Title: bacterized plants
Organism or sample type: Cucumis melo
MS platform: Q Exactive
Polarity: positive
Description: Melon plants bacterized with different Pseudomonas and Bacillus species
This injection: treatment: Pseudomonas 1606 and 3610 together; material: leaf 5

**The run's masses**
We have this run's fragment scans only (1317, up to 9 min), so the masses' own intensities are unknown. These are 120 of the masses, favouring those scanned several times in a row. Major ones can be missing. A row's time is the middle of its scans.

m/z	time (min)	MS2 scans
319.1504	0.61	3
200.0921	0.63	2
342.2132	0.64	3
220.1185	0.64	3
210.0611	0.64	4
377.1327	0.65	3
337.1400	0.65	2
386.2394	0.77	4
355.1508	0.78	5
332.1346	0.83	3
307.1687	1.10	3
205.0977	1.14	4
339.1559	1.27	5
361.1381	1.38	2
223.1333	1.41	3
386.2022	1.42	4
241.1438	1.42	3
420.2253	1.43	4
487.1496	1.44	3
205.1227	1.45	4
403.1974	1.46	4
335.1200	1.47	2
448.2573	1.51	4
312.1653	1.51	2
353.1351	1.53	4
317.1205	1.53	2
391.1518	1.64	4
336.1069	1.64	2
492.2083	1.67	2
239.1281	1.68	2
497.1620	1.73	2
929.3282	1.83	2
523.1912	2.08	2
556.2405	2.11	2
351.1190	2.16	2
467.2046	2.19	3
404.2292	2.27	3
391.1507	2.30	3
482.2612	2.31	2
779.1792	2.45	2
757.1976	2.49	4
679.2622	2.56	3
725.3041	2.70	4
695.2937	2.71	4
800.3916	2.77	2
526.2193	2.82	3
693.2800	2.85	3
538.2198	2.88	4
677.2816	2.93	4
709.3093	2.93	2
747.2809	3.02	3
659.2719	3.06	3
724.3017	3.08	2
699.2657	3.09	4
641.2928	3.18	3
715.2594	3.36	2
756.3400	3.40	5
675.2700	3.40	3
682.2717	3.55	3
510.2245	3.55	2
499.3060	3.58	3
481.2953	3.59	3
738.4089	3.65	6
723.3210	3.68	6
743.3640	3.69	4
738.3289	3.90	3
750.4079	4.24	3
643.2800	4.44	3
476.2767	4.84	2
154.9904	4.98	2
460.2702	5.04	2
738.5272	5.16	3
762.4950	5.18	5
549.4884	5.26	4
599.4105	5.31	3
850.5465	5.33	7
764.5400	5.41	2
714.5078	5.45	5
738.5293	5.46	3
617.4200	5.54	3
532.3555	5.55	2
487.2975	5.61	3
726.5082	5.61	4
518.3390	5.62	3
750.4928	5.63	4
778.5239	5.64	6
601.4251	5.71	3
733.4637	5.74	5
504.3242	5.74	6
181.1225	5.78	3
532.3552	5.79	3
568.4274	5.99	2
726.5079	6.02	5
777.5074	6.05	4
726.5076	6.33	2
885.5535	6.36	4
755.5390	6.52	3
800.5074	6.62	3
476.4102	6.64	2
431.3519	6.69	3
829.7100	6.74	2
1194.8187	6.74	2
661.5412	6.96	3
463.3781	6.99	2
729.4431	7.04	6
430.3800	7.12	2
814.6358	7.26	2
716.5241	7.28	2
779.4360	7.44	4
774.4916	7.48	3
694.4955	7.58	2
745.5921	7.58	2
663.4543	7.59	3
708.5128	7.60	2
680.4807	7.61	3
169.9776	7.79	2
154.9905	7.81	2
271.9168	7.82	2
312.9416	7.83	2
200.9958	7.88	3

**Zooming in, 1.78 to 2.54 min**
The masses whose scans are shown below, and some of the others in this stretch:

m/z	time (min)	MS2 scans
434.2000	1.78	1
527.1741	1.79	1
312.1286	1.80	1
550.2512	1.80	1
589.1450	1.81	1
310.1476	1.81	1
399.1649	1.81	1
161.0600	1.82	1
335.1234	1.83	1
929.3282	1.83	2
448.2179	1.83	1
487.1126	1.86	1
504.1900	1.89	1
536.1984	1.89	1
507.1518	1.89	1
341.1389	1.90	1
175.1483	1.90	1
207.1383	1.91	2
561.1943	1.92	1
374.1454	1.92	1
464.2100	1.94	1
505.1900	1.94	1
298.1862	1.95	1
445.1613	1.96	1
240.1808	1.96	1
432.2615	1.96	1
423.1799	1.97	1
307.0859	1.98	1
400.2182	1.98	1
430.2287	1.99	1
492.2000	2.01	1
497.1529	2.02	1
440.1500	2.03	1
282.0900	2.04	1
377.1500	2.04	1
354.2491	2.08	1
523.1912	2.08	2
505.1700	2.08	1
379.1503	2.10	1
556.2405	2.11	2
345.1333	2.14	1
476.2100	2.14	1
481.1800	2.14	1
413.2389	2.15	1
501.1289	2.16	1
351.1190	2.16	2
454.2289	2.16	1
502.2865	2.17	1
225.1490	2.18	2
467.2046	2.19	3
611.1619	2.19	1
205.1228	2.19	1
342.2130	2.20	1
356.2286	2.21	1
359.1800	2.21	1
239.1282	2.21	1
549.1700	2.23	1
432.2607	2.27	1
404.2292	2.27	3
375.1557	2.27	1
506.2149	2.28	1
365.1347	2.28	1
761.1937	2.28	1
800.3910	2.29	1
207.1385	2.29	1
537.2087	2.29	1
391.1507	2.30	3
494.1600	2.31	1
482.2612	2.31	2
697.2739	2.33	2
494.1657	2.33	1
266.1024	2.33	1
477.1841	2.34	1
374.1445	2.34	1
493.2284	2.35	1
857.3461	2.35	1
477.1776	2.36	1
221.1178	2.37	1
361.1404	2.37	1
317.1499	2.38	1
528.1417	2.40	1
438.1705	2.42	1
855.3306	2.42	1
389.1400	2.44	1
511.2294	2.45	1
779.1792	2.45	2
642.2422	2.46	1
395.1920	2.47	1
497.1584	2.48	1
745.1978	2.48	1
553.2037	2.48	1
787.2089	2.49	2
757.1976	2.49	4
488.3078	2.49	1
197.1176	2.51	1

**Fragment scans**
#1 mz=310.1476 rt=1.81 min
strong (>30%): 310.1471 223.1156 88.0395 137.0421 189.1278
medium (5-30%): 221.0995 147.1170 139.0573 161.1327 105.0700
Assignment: The ion is C16H24NO3S+. Estimated probability 0.97.
Peak formulas, by exact mass:
m/z 88.0395 C3H6NO2+
m/z 105.0700 C8H9+
m/z 137.0421 C8H9S+
m/z 139.0573 C8H11S+
m/z 147.1170 C11H15+
m/z 161.1327 C12H17+
m/z 189.1278 C13H17O+
m/z 221.0995 C13H17OS+
m/z 223.1156 C13H19OS+
m/z 310.1471 C16H24NO3S+ (precursor)

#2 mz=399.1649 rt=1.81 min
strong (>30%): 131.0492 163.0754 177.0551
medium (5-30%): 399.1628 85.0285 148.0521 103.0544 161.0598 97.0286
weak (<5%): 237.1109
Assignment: The ion is C19H27O9+. This scan alone may not settle the call. Estimated probability 0.93.
Ranked candidates for C19H28O10 [M+H-H2O]+:
COc1cc(C=CCO)ccc1OC(CO)COC1OC(CO)C(O)C(O)C1O 0.11
COc1cc(C=CCOC(CO)COC2OC(CO)C(O)C(O)C2O)ccc1O 0.04
not listed 0.85
Peak formulas, by exact mass:
m/z 85.0285 C4H5O2+
m/z 97.0286 C5H5O2+
m/z 103.0544 C8H7+
m/z 131.0492 C9H7O+
m/z 148.0521 C9H8O2+•
m/z 161.0598 C10H9O2+
m/z 163.0754 C10H11O2+
m/z 177.0551 C10H9O3+
m/z 399.1628 C19H27O9+ (precursor)

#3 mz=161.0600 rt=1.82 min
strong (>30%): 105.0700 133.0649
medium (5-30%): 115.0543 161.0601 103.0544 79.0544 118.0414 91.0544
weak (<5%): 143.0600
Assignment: The ion is C10H9O2+. Estimated probability 1.00.
Peak formulas, by exact mass:
m/z 79.0544 C6H7+
m/z 91.0544 C7H7+
m/z 103.0544 C8H7+
m/z 105.0700 C8H9+
m/z 115.0543 C9H7+
m/z 133.0649 C9H9O+
m/z 161.0601 C10H9O2+ (precursor)

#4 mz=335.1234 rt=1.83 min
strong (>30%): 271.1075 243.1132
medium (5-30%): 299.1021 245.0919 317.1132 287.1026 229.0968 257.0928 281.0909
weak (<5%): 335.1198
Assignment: Ion C16H19N2O6+, likely [M+H]+ of C16H18N2O6; structure open. Estimated probability 0.86.
Peak formulas, by exact mass:
m/z 229.0968 C13H13N2O2+
m/z 243.1132 C14H15N2O2+
m/z 245.0919 C13H13N2O3+
m/z 257.0928 C14H13N2O3+
m/z 271.1075 C15H15N2O3+
m/z 287.1026 C15H15N2O4+
m/z 299.1021 C16H15N2O4+
m/z 317.1132 C16H17N2O5+

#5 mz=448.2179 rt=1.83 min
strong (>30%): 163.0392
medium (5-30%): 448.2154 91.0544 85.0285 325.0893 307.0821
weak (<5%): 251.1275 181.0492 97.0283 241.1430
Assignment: Ion formula probably C20H34NO10+. This scan alone may not settle the call. Estimated probability 0.74.
Peak formulas, by exact mass:
m/z 85.0285 C4H5O2+
m/z 91.0544 C7H7+
m/z 97.0283 C5H5O2+
m/z 163.0392 C9H7O3+
m/z 181.0492 C9H9O4+
m/z 251.1275 C14H19O4+
m/z 448.2154 C20H34NO10+ (precursor)

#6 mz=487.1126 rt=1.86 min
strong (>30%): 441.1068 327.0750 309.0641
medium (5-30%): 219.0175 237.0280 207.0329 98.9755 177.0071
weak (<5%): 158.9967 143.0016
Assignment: Likely metal adduct ion. Estimated probability 0.55.

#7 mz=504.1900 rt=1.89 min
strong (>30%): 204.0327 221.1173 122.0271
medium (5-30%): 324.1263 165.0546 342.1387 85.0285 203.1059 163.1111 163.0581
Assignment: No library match. No formula scored well. Neutral losses: C6H12O6 to 324.1263. Fragments with one fitting formula: 85.0285 C4H5O2+.

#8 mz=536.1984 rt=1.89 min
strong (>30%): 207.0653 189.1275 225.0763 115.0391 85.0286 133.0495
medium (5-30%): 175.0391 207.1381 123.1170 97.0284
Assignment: Ion C22H34NO14+, likely [M+NH4]+ of C22H30O14; structure open. Estimated probability 1.00. Likely class: Organooxygen compounds.
Ranked candidates for C22H30O14 [M+NH4]+:
COc1cc(C=CC(=O)O)cc(OC)c1OC1OC(CO)C(O)C(O)C1OC1OCC(O)(CO)C1O (in silico) 0.11
not listed 0.89
Peak formulas, by exact mass:
m/z 85.0286 C4H5O2+
m/z 97.0284 C5H5O2+
m/z 115.0391 C5H7O3+
m/z 123.1170 C9H15+
m/z 133.0495 C5H9O4+
m/z 175.0391 C10H7O3+
m/z 189.1275 C13H17O+
m/z 207.0653 C11H11O4+
m/z 207.1381 C13H19O2+
m/z 225.0763 C11H13O5+

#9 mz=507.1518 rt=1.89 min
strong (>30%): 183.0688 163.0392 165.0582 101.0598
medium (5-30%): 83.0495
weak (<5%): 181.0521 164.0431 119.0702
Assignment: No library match. No formula scored well. Fragments with one fitting formula: 101.0598 C5H9O2+, 83.0495 C5H7O+.

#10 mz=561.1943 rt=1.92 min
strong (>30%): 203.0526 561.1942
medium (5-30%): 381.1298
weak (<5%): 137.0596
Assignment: Likely Tanegoside (Not validated), COc1cc(C2OCC(C(OC3OC(CO)C(O)C(O)C3O)c3ccc(O)c(OC)c3)C2CO)ccc1O or a close isomer (C26H34O12, [M+Na]+). Estimated probability 0.86. Likely class: Lignan glycosides.
Ranked candidates for C26H34O12 [M+Na]+:
Tanegoside (Not validated), COc1cc(C2OCC(C(OC3OC(CO)C(O)C(O)C3O)c3ccc(O)c(OC)c3)C2CO)ccc1O 0.18
not listed 0.82
Peak formulas, by exact mass:
m/z 203.0526 C6H12NaO6+
m/z 561.1942 C26H34NaO12+ (precursor)

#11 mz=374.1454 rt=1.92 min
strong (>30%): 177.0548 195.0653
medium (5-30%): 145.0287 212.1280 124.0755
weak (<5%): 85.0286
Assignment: [M+NH4]+ of C16H20O9; a weak lead is COc1cc(C=CC(=O)O)ccc1OC1OC(CO)C(O)C(O)C1O or something close to it. Estimated probability 0.59. Likely class: Organooxygen compounds.
Peak formulas, by exact mass:
m/z 85.0286 C4H5O2+
m/z 145.0287 C9H5O2+
m/z 177.0548 C10H9O3+
m/z 195.0653 C10H11O4+
m/z 212.1280 C11H18NO3+

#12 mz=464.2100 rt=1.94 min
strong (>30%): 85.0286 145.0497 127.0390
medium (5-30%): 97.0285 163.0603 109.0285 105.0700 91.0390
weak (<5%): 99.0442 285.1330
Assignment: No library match. Tentative formulas, best first: C24H34NO6S+ 0.38. Fragments with one fitting formula: 163.0603 C6H11O5+, 145.0497 C6H9O4+, 127.0390 C6H7O3+, 109.0285 C6H5O2+, 105.0700 C8H9+, 97.0285 C5H5O2+, 91.0390 C3H7O3+, 85.0286 C4H5O2+.

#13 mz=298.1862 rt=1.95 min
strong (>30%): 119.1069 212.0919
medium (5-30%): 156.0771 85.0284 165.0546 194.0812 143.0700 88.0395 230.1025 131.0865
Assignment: Ion C12H28NO7+, likely [M+NH4]+ of C12H24O7; structure open. This scan alone may not settle the call. Estimated probability 0.92.
Peak formulas, by exact mass:
m/z 85.0284 C4H5O2+
m/z 119.1069 C6H15O2+
m/z 131.0865 C10H11+
m/z 143.0700 C7H11O3+

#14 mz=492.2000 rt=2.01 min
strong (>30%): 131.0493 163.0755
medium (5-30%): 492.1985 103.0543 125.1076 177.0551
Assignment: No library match. No formula scored well. Fragments with one fitting formula: 125.1076 C7H13N2+, 103.0543 C8H7+.

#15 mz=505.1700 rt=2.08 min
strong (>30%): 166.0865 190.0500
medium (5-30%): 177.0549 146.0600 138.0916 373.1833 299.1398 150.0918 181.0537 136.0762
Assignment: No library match. No formula scored well. Fragments with one fitting formula: 150.0918 C9H12NO+, 138.0916 C8H12NO+, 136.0762 C8H10NO+.

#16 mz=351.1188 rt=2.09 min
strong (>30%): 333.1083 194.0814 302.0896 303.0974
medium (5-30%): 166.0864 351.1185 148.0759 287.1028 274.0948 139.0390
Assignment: The ion is C16H19N2O7+. Estimated probability 0.99.
Peak formulas, by exact mass:
m/z 139.0390 C7H7O3+
m/z 148.0759 C9H10NO+
m/z 166.0864 C9H12NO2+
m/z 194.0814 C10H12NO3+
m/z 274.0948 C14H14N2O4+•
m/z 287.1028 C15H15N2O4+
m/z 302.0896 C15H14N2O5+•
m/z 303.0974 C15H15N2O5+
m/z 333.1083 C16H17N2O6+
m/z 351.1185 C16H19N2O7+ (precursor)

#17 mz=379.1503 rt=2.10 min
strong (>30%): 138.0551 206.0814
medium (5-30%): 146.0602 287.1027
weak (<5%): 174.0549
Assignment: Ion formula probably C18H23N2O7+. Estimated probability 0.58.
Peak formulas, by exact mass:
m/z 138.0551 C7H8NO2+
m/z 146.0602 C9H8NO+
m/z 206.0814 C11H12NO3+
m/z 287.1027 C15H15N2O4+

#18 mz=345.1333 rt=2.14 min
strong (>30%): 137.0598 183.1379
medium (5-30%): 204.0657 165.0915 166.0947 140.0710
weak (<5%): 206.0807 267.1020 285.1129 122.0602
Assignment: Ion formula probably C19H21O6+. Another ion of the same compound would help confirm this. Estimated probability 0.78.
Peak formulas, by exact mass:
m/z 137.0598 C8H9O2+
m/z 165.0915 C10H13O2+

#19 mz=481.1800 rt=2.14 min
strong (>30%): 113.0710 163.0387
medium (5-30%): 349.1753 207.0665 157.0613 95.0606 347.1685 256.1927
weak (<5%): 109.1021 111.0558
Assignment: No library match. Tentative formulas, best first: C20H30N2NaO10+ 0.10. Fragments with one fitting formula: 157.0613 C6H9N2O3+, 113.0710 C5H9N2O+, 95.0606 C5H7N2+.

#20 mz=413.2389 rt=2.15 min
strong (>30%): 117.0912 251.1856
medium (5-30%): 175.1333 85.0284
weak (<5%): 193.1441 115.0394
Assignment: Ion C18H37O10+, likely [M+H]+ of C18H36O10; structure open. Estimated probability 0.97. Likely class: Organooxygen compounds.
Peak formulas, by exact mass:
m/z 85.0284 C4H5O2+
m/z 117.0912 C6H13O2+
m/z 175.1333 C9H19O3+
m/z 193.1441 C9H21O4+
m/z 251.1856 C12H27O5+

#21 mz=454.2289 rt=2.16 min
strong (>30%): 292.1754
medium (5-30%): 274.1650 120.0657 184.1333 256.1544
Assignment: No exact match. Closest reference: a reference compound, COc1ccc(NCC(O)C(O)C(OC2OC(CO)C(O)C(O)C2O)C(O)CO)cc1 ([M+H]+ 450.1970), shifted by +4.0313 (+H4). 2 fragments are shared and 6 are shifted. Ion C19H36NO11+, neutral C19H35NO11. The scaffold is a hypothesis.
Peak formulas, by exact mass:
m/z 256.1544 C13H22NO4+
m/z 274.1650 C13H24NO5+
m/z 292.1754 C13H26NO6+

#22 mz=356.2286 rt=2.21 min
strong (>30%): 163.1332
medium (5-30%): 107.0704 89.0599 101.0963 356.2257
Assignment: Ion formula probably C15H34NO8+. Estimated probability 0.70.
Peak formulas, by exact mass:
m/z 89.0599 C4H9O2+
m/z 101.0963 C6H13O+
m/z 107.0704 C4H11O3+
m/z 163.1332 C8H19O3+
m/z 356.2257 C15H34NO8+ (precursor)

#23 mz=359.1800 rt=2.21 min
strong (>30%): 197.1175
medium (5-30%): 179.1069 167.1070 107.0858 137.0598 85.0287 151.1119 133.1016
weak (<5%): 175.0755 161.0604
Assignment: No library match. No formula scored well. Fragments with one fitting formula: 167.1070 C10H15O2+, 151.1119 C10H15O+, 133.1016 C10H13+, 107.0858 C8H11+, 85.0287 C4H5O2+.

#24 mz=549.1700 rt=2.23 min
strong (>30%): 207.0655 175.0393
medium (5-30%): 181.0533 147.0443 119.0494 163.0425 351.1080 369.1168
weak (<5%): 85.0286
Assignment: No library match. Tentative formulas, best first: C29H29N2O7S+ 0.27.

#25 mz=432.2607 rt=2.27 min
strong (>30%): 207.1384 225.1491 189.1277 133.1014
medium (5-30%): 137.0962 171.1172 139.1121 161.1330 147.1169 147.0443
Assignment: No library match. Tentative formulas, best first: C21H38NO8+ 0.55. The first would be C21H34O8 as [M+NH4]+. Assuming C21H38NO8+: fragment formulas: 225.1491 C13H21O3+, 207.1384 C13H19O2+, 189.1277 C13H17O+, 171.1172 C13H15+, 161.1330 C12H17+, 147.1169 C11H15+, 147.0443 C9H7O2+, 139.1121 C9H15O+, 137.0962 C9H13O+, 133.1014 C10H13+.

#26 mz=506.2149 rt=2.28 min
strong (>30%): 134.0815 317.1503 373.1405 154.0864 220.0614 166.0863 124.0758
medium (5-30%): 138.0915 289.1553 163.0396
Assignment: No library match. No formula scored well. Fragments with one fitting formula: 154.0864 C8H12NO2+, 138.0915 C8H12NO+, 134.0815 C5H12NO3+, 124.0758 C7H10NO+.

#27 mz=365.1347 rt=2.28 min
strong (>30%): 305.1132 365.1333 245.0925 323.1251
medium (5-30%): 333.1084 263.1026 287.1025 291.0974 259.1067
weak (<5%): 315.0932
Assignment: Ion C17H21N2O7+, likely [M+H]+ of C17H20N2O7; structure open. Estimated probability 0.89.
Peak formulas, by exact mass:
m/z 245.0925 C13H13N2O3+
m/z 263.1026 C13H15N2O4+
m/z 287.1025 C15H15N2O4+
m/z 291.0974 C14H15N2O5+
m/z 305.1132 C15H17N2O5+
m/z 323.1251 C15H19N2O6+
m/z 333.1084 C16H17N2O6+
m/z 365.1333 C17H21N2O7+ (precursor)

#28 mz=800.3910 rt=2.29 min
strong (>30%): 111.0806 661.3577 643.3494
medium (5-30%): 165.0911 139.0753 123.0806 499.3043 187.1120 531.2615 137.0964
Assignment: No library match. No formula scored well. Fragments with one fitting formula: 137.0964 C9H13O+, 123.0806 C8H11O+, 111.0806 C7H11O+.

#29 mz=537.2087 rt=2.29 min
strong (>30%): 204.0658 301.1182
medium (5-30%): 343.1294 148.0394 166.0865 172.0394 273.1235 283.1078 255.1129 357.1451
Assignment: Ion C25H33N2O11+, likely [M+H]+ of C25H32N2O11; structure open. Estimated probability 0.70.
Peak formulas, by exact mass:
m/z 148.0394 C8H6NO2+
m/z 166.0865 C9H12NO2+
m/z 172.0394 C10H6NO2+
m/z 204.0658 C11H10NO3+
m/z 255.1129 C15H15N2O2+
m/z 273.1235 C15H17N2O3+
m/z 283.1078 C16H15N2O3+
m/z 301.1182 C16H17N2O4+
m/z 343.1294 C18H19N2O5+
m/z 357.1451 C19H21N2O5+

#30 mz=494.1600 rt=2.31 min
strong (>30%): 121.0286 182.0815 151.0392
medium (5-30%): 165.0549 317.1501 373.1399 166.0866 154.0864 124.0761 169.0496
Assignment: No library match. Tentative formulas, best first: C22H28N3O8S+ 0.42. Fragments with one fitting formula: 166.0866 C9H12NO2+, 154.0864 C8H12NO2+, 124.0761 C7H10NO+.

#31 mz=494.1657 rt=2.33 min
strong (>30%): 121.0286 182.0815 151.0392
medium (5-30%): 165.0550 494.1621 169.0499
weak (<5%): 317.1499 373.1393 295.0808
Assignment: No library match. Tentative formulas, best first: C23H28NO11+ 0.71. The first would be C23H24O11 as [M+NH4]+. Assuming C23H28NO11+: peaks explained: 182.0815 C9H12NO3+, 169.0499 C8H9O4+, 165.0550 C9H9O3+, 151.0392 C8H7O3+, 121.0286 C7H5O2+.

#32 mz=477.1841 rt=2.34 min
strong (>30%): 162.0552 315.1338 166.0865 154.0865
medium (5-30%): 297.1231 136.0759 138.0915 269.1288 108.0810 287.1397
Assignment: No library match. Tentative formulas, best first: C18H29N4O11+ 0.26. Fragments with one fitting formula: 166.0865 C9H12NO2+, 154.0865 C8H12NO2+, 138.0915 C8H12NO+, 136.0759 C8H10NO+, 108.0810 C7H10N+. Possible markers: 136.0759 (tyrosine immonium).

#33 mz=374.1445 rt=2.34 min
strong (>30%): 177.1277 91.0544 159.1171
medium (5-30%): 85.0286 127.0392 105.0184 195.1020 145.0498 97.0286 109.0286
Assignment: [M+NH4]+ of C16H20O9; a weak lead is O=C(O)CC(=O)OCC1OC(OCc2ccccc2)C(O)C(O)C1O or something close to it. Estimated probability 0.64.
Peak formulas, by exact mass:
m/z 85.0286 C4H5O2+
m/z 91.0544 C7H7+
m/z 97.0286 C5H5O2+
m/z 105.0184 C3H5O4+
m/z 109.0286 C6H5O2+
m/z 127.0392 C6H7O3+
m/z 145.0498 C6H9O4+
m/z 159.1171 C12H15+
m/z 177.1277 C12H17O+
m/z 195.1020 C11H15O3+

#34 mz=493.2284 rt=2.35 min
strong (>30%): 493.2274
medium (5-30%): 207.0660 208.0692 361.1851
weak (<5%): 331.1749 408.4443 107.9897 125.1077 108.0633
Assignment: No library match. No formula scored well. Neutral losses: C5H8O4 to 361.1851, C6H10O5 to 331.1749. Fragments with one fitting formula: 125.1077 C7H13N2+.

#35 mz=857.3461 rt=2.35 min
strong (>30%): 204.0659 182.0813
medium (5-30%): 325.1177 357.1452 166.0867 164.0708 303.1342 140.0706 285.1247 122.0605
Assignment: Ion C41H53N4O16+, likely [M+H]+ of C41H52N4O16; structure open. Estimated probability 0.77.
Peak formulas, by exact mass:
m/z 122.0605 C7H8NO+
m/z 140.0706 C7H10NO2+
m/z 164.0708 C9H10NO2+
m/z 166.0867 C9H12NO2+
m/z 182.0813 C9H12NO3+
m/z 204.0659 C11H10NO3+
m/z 285.1247 C16H17N2O3+
m/z 303.1342 C16H19N2O4+
m/z 325.1177 C18H17N2O4+
m/z 357.1452 C19H21N2O5+

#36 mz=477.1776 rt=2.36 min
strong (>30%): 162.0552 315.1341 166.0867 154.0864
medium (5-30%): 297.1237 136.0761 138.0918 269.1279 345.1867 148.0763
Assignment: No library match. Tentative formulas, best first: C25H25N4O6+ 0.20. Fragments with one fitting formula: 166.0867 C9H12NO2+, 154.0864 C8H12NO2+, 138.0918 C8H12NO+, 136.0761 C8H10NO+.

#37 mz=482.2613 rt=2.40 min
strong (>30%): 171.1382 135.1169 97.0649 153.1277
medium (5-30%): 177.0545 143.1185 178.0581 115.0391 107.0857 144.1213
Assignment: Ion C21H40NO11+, likely [M+NH4]+ of C21H36O11; structure open. Estimated probability 0.95.
Peak formulas, by exact mass:
m/z 97.0649 C6H9O+
m/z 107.0857 C8H11+
m/z 115.0391 C5H7O3+
m/z 135.1169 C10H15+
m/z 153.1277 C10H17O+
m/z 171.1382 C10H19O2+
m/z 177.0545 C10H9O3+

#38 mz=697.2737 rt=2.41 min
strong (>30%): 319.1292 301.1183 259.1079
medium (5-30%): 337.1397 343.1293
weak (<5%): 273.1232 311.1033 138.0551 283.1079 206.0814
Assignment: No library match. Tentative formulas, best first: C37H42N2NaO10+ 0.25.

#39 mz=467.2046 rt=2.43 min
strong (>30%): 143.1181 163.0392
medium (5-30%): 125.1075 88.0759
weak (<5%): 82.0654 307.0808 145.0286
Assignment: Ion formula probably C22H31N2O9+. Estimated probability 0.68.
Peak formulas, by exact mass:
m/z 88.0759 C4H10NO+
m/z 125.1075 C7H13N2+
m/z 143.1181 C7H15N2O+
m/z 163.0392 C9H7O3+

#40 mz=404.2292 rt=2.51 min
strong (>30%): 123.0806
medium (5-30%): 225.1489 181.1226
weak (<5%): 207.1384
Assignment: Ion C19H34NO8+, likely [M+NH4]+ of C19H30O8; structure open. Estimated probability 0.99.
Ranked candidates for C19H30O8 [M+NH4]+:
CC1=CC(=O)CC(C)(C)C1C1OC1C(C)OC1OC(CO)C(O)C(O)C1O (in silico) 0.07
CC(=O)CCC1=C(C)C(=O)C(OC2OC(CO)C(O)C(O)C2O)CC1(C)C 0.06
not listed 0.87
Peak formulas, by exact mass:
m/z 123.0806 C8H11O+
m/z 181.1226 C11H17O2+
m/z 207.1384 C13H19O2+
m/z 225.1489 C13H21O3+

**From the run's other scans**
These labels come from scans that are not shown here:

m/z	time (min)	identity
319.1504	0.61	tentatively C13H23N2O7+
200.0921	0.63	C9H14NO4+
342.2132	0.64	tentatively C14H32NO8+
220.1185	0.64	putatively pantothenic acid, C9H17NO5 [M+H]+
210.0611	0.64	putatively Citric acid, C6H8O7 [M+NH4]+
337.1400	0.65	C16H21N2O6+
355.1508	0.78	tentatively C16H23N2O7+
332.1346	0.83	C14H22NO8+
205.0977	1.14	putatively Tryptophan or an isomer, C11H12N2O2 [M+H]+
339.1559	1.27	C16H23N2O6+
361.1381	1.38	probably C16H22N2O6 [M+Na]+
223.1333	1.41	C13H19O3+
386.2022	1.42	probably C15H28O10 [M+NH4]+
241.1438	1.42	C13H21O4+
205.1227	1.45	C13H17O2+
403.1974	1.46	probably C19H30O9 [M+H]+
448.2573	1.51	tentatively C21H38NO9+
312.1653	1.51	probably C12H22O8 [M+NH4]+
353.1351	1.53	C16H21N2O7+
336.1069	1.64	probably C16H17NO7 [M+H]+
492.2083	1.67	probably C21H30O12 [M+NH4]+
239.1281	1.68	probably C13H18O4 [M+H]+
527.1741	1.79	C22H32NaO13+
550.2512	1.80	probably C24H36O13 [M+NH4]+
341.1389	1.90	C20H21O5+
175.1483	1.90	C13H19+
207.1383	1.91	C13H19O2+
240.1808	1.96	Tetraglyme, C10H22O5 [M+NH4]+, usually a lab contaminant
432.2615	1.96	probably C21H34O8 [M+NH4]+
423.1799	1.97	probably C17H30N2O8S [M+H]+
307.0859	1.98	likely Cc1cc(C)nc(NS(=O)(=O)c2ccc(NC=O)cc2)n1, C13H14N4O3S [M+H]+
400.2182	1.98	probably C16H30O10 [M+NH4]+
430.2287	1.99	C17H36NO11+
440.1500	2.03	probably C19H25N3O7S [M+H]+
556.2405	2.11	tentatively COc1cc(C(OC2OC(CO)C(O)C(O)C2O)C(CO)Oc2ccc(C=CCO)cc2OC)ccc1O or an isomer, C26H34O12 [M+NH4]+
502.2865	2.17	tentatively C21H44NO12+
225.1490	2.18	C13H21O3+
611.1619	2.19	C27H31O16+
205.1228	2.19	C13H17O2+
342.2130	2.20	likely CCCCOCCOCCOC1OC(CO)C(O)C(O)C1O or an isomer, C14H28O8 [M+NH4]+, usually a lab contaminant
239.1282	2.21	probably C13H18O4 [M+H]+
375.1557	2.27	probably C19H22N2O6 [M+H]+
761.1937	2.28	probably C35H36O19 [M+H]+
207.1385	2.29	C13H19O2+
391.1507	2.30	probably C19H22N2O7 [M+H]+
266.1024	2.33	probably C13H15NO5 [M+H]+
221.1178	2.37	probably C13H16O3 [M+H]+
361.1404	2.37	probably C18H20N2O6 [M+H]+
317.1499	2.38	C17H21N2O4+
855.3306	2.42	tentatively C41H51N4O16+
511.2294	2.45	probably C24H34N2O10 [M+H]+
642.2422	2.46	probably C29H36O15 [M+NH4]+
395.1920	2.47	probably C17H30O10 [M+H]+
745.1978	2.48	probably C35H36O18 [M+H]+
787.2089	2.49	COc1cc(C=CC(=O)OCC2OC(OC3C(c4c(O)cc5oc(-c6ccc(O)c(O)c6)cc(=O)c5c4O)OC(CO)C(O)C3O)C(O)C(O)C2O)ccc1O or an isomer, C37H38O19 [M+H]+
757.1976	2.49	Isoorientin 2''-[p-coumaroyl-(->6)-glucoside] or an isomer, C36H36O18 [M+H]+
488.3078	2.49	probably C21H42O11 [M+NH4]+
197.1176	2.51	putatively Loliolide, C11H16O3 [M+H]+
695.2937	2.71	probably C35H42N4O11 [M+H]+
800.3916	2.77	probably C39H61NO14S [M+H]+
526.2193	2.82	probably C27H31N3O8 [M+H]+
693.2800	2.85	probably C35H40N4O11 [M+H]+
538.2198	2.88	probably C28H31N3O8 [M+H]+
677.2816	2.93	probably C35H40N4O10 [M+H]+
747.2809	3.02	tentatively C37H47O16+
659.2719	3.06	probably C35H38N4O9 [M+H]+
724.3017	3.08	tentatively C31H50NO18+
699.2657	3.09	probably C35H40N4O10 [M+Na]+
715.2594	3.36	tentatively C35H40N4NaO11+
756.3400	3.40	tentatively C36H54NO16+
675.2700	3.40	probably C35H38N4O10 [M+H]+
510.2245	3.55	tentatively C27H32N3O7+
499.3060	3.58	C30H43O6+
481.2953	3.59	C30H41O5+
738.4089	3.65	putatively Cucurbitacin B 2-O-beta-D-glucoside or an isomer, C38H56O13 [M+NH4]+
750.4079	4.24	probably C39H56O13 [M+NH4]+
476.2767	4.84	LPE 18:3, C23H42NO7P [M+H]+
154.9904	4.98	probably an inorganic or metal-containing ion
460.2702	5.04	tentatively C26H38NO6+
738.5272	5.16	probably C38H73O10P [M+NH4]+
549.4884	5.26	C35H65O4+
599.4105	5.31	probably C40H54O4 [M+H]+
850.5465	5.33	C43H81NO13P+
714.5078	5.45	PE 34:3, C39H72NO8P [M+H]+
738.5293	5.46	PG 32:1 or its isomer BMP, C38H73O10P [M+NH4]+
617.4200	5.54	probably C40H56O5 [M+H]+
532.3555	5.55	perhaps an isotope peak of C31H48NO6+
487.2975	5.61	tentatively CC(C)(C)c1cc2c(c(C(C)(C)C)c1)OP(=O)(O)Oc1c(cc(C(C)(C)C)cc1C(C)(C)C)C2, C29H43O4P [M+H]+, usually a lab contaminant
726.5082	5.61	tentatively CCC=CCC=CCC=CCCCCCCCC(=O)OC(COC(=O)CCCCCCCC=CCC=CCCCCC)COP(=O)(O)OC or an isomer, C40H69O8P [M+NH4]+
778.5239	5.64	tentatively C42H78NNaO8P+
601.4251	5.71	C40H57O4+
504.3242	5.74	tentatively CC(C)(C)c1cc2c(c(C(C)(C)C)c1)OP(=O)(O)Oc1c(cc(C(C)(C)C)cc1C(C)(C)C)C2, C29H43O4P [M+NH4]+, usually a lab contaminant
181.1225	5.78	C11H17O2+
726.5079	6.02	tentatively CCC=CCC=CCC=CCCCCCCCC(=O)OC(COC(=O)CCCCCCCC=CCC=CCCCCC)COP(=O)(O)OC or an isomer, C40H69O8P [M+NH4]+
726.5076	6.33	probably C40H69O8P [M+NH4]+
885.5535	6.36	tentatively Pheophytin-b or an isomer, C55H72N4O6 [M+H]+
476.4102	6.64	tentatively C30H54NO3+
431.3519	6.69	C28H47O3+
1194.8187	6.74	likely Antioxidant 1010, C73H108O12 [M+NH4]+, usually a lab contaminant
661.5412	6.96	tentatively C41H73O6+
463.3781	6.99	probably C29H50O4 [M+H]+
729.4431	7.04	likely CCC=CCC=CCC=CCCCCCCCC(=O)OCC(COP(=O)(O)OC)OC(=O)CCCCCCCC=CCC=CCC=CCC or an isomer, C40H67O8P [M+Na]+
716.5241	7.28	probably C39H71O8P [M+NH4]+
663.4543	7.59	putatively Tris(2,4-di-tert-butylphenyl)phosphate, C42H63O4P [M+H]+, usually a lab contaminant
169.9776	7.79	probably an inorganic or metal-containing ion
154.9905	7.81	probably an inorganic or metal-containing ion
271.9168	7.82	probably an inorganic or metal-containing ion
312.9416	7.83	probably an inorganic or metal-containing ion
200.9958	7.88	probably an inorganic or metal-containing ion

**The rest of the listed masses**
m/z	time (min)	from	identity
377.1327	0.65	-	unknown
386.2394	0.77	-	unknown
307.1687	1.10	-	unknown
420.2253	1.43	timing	probably [M+NH4]+ of the molecule that gives 403.1974 (C19H30O9)
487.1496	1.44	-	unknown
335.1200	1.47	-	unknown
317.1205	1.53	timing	probably [M+Na]+ of the molecule that gives 312.1653 (C12H22O8)
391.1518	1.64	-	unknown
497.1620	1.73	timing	probably [M+Na]+ of the molecule that gives 492.2083 (C21H30O12)
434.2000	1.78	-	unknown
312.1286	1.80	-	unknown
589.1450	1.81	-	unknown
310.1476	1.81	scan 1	C16H24NO3S+
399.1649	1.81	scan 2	probably C19H27O9+
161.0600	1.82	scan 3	C10H9O2+
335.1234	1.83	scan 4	probably C16H18N2O6 [M+H]+
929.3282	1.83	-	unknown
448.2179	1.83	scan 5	tentatively C20H34NO10+
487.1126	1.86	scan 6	probably a metal adduct ion
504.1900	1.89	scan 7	unknown
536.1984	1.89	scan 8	probably C22H30O14 [M+NH4]+
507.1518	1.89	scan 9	unknown
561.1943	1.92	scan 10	likely Tanegoside (Not validated) or an isomer, C26H34O12 [M+Na]+
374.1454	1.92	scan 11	tentatively COc1cc(C=CC(=O)O)ccc1OC1OC(CO)C(O)C(O)C1O or an isomer, C16H20O9 [M+NH4]+
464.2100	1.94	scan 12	unknown
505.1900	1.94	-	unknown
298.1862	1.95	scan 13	probably C12H24O7 [M+NH4]+
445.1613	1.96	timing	probably [M+Na]+ of the molecule that gives 423.1799 (C17H30N2O8S)
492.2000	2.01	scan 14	unknown
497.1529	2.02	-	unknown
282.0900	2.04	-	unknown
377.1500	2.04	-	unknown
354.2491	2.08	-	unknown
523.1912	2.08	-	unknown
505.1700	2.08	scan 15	unknown
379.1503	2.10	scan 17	tentatively C18H23N2O7+
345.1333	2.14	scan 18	tentatively C19H21O6+
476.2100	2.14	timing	probably [M+Na]+ of the molecule that gives 454.2289 (C19H35NO11)
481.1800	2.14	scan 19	unknown
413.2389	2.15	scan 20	probably C18H36O10 [M+H]+
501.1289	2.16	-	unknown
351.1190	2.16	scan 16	C16H19N2O7+
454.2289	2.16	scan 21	probably C19H35NO11 [M+H]+
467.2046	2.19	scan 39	tentatively C22H31N2O9+
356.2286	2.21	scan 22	tentatively C15H34NO8+
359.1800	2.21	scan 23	unknown
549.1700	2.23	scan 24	unknown
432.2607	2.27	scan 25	unknown
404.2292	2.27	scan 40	probably C19H30O8 [M+NH4]+
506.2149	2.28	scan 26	unknown
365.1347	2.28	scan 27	probably C17H20N2O7 [M+H]+
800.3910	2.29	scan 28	unknown
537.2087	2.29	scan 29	probably C25H32N2O11 [M+H]+
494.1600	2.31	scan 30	unknown
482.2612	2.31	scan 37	probably C21H36O11 [M+NH4]+
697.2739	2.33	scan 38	unknown
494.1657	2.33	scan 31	unknown
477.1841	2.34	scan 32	unknown
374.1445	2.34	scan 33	tentatively O=C(O)CC(=O)OCC1OC(OCc2ccccc2)C(O)C(O)C1O or an isomer, C16H20O9 [M+NH4]+
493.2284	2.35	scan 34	unknown
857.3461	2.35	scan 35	probably C41H52N4O16 [M+H]+
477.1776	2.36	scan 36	unknown
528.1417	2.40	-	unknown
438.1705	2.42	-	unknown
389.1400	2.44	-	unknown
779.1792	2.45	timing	probably [M+Na]+ of the molecule that gives 757.1976 (C36H36O18)
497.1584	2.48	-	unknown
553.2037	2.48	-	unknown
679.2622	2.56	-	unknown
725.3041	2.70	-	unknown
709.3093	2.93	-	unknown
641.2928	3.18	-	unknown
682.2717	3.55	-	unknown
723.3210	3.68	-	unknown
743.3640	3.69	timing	probably [M+Na]+ of the molecule that gives 738.4089 (putatively Cucurbitacin B 2-O-beta-D-glucoside or an isomer)
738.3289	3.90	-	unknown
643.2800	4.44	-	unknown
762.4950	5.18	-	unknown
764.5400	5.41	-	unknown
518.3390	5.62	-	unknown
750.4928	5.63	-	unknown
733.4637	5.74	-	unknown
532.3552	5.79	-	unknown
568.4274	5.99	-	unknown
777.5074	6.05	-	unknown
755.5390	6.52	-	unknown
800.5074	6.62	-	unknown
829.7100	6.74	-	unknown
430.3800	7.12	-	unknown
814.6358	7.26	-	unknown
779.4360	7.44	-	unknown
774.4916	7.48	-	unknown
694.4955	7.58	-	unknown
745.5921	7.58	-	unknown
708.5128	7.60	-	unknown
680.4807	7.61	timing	probably [M+NH4]+ of the molecule that gives 663.4543 (putatively Tris(2,4-di-tert-butylphenyl)phosphate), usually a lab contaminant

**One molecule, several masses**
- At 1.46 min, 2 masses probably come from one molecule, C19H30O9: 403.1974 [M+H]+ and 420.2253 [M+NH4]+.
- At 1.51 min, 2 masses probably come from one molecule, C12H22O8: 312.1653 [M+NH4]+ and 317.1205 [M+Na]+.
- At 1.67 min, 2 masses probably come from one molecule, C21H30O12: 492.2083 [M+NH4]+ and 497.1620 [M+Na]+.
- At 1.97 min, 2 masses probably come from one molecule, C17H30N2O8S: 423.1799 [M+H]+ and 445.1613 [M+Na]+.
- At 2.16 min, 2 masses probably come from one molecule, C19H35NO11: 454.2289 [M+H]+ and 476.2100 [M+Na]+.
- At 2.49 min, 2 masses probably come from one molecule, Isoorientin 2''-[p-coumaroyl-(->6)-glucoside] or an isomer (C36H36O18): 757.1976 [M+H]+ and 779.1792 [M+Na]+.
- At 3.65 min, 2 masses probably come from one molecule, putatively Cucurbitacin B 2-O-beta-D-glucoside or an isomer (C38H56O13): 738.4089 [M+NH4]+ and 743.3640 [M+Na]+.
- At 7.59 min, 2 masses probably come from one molecule, putatively Tris(2,4-di-tert-butylphenyl)phosphate (C42H63O4P), usually a lab contaminant: 663.4543 [M+H]+ and 680.4807 [M+NH4]+.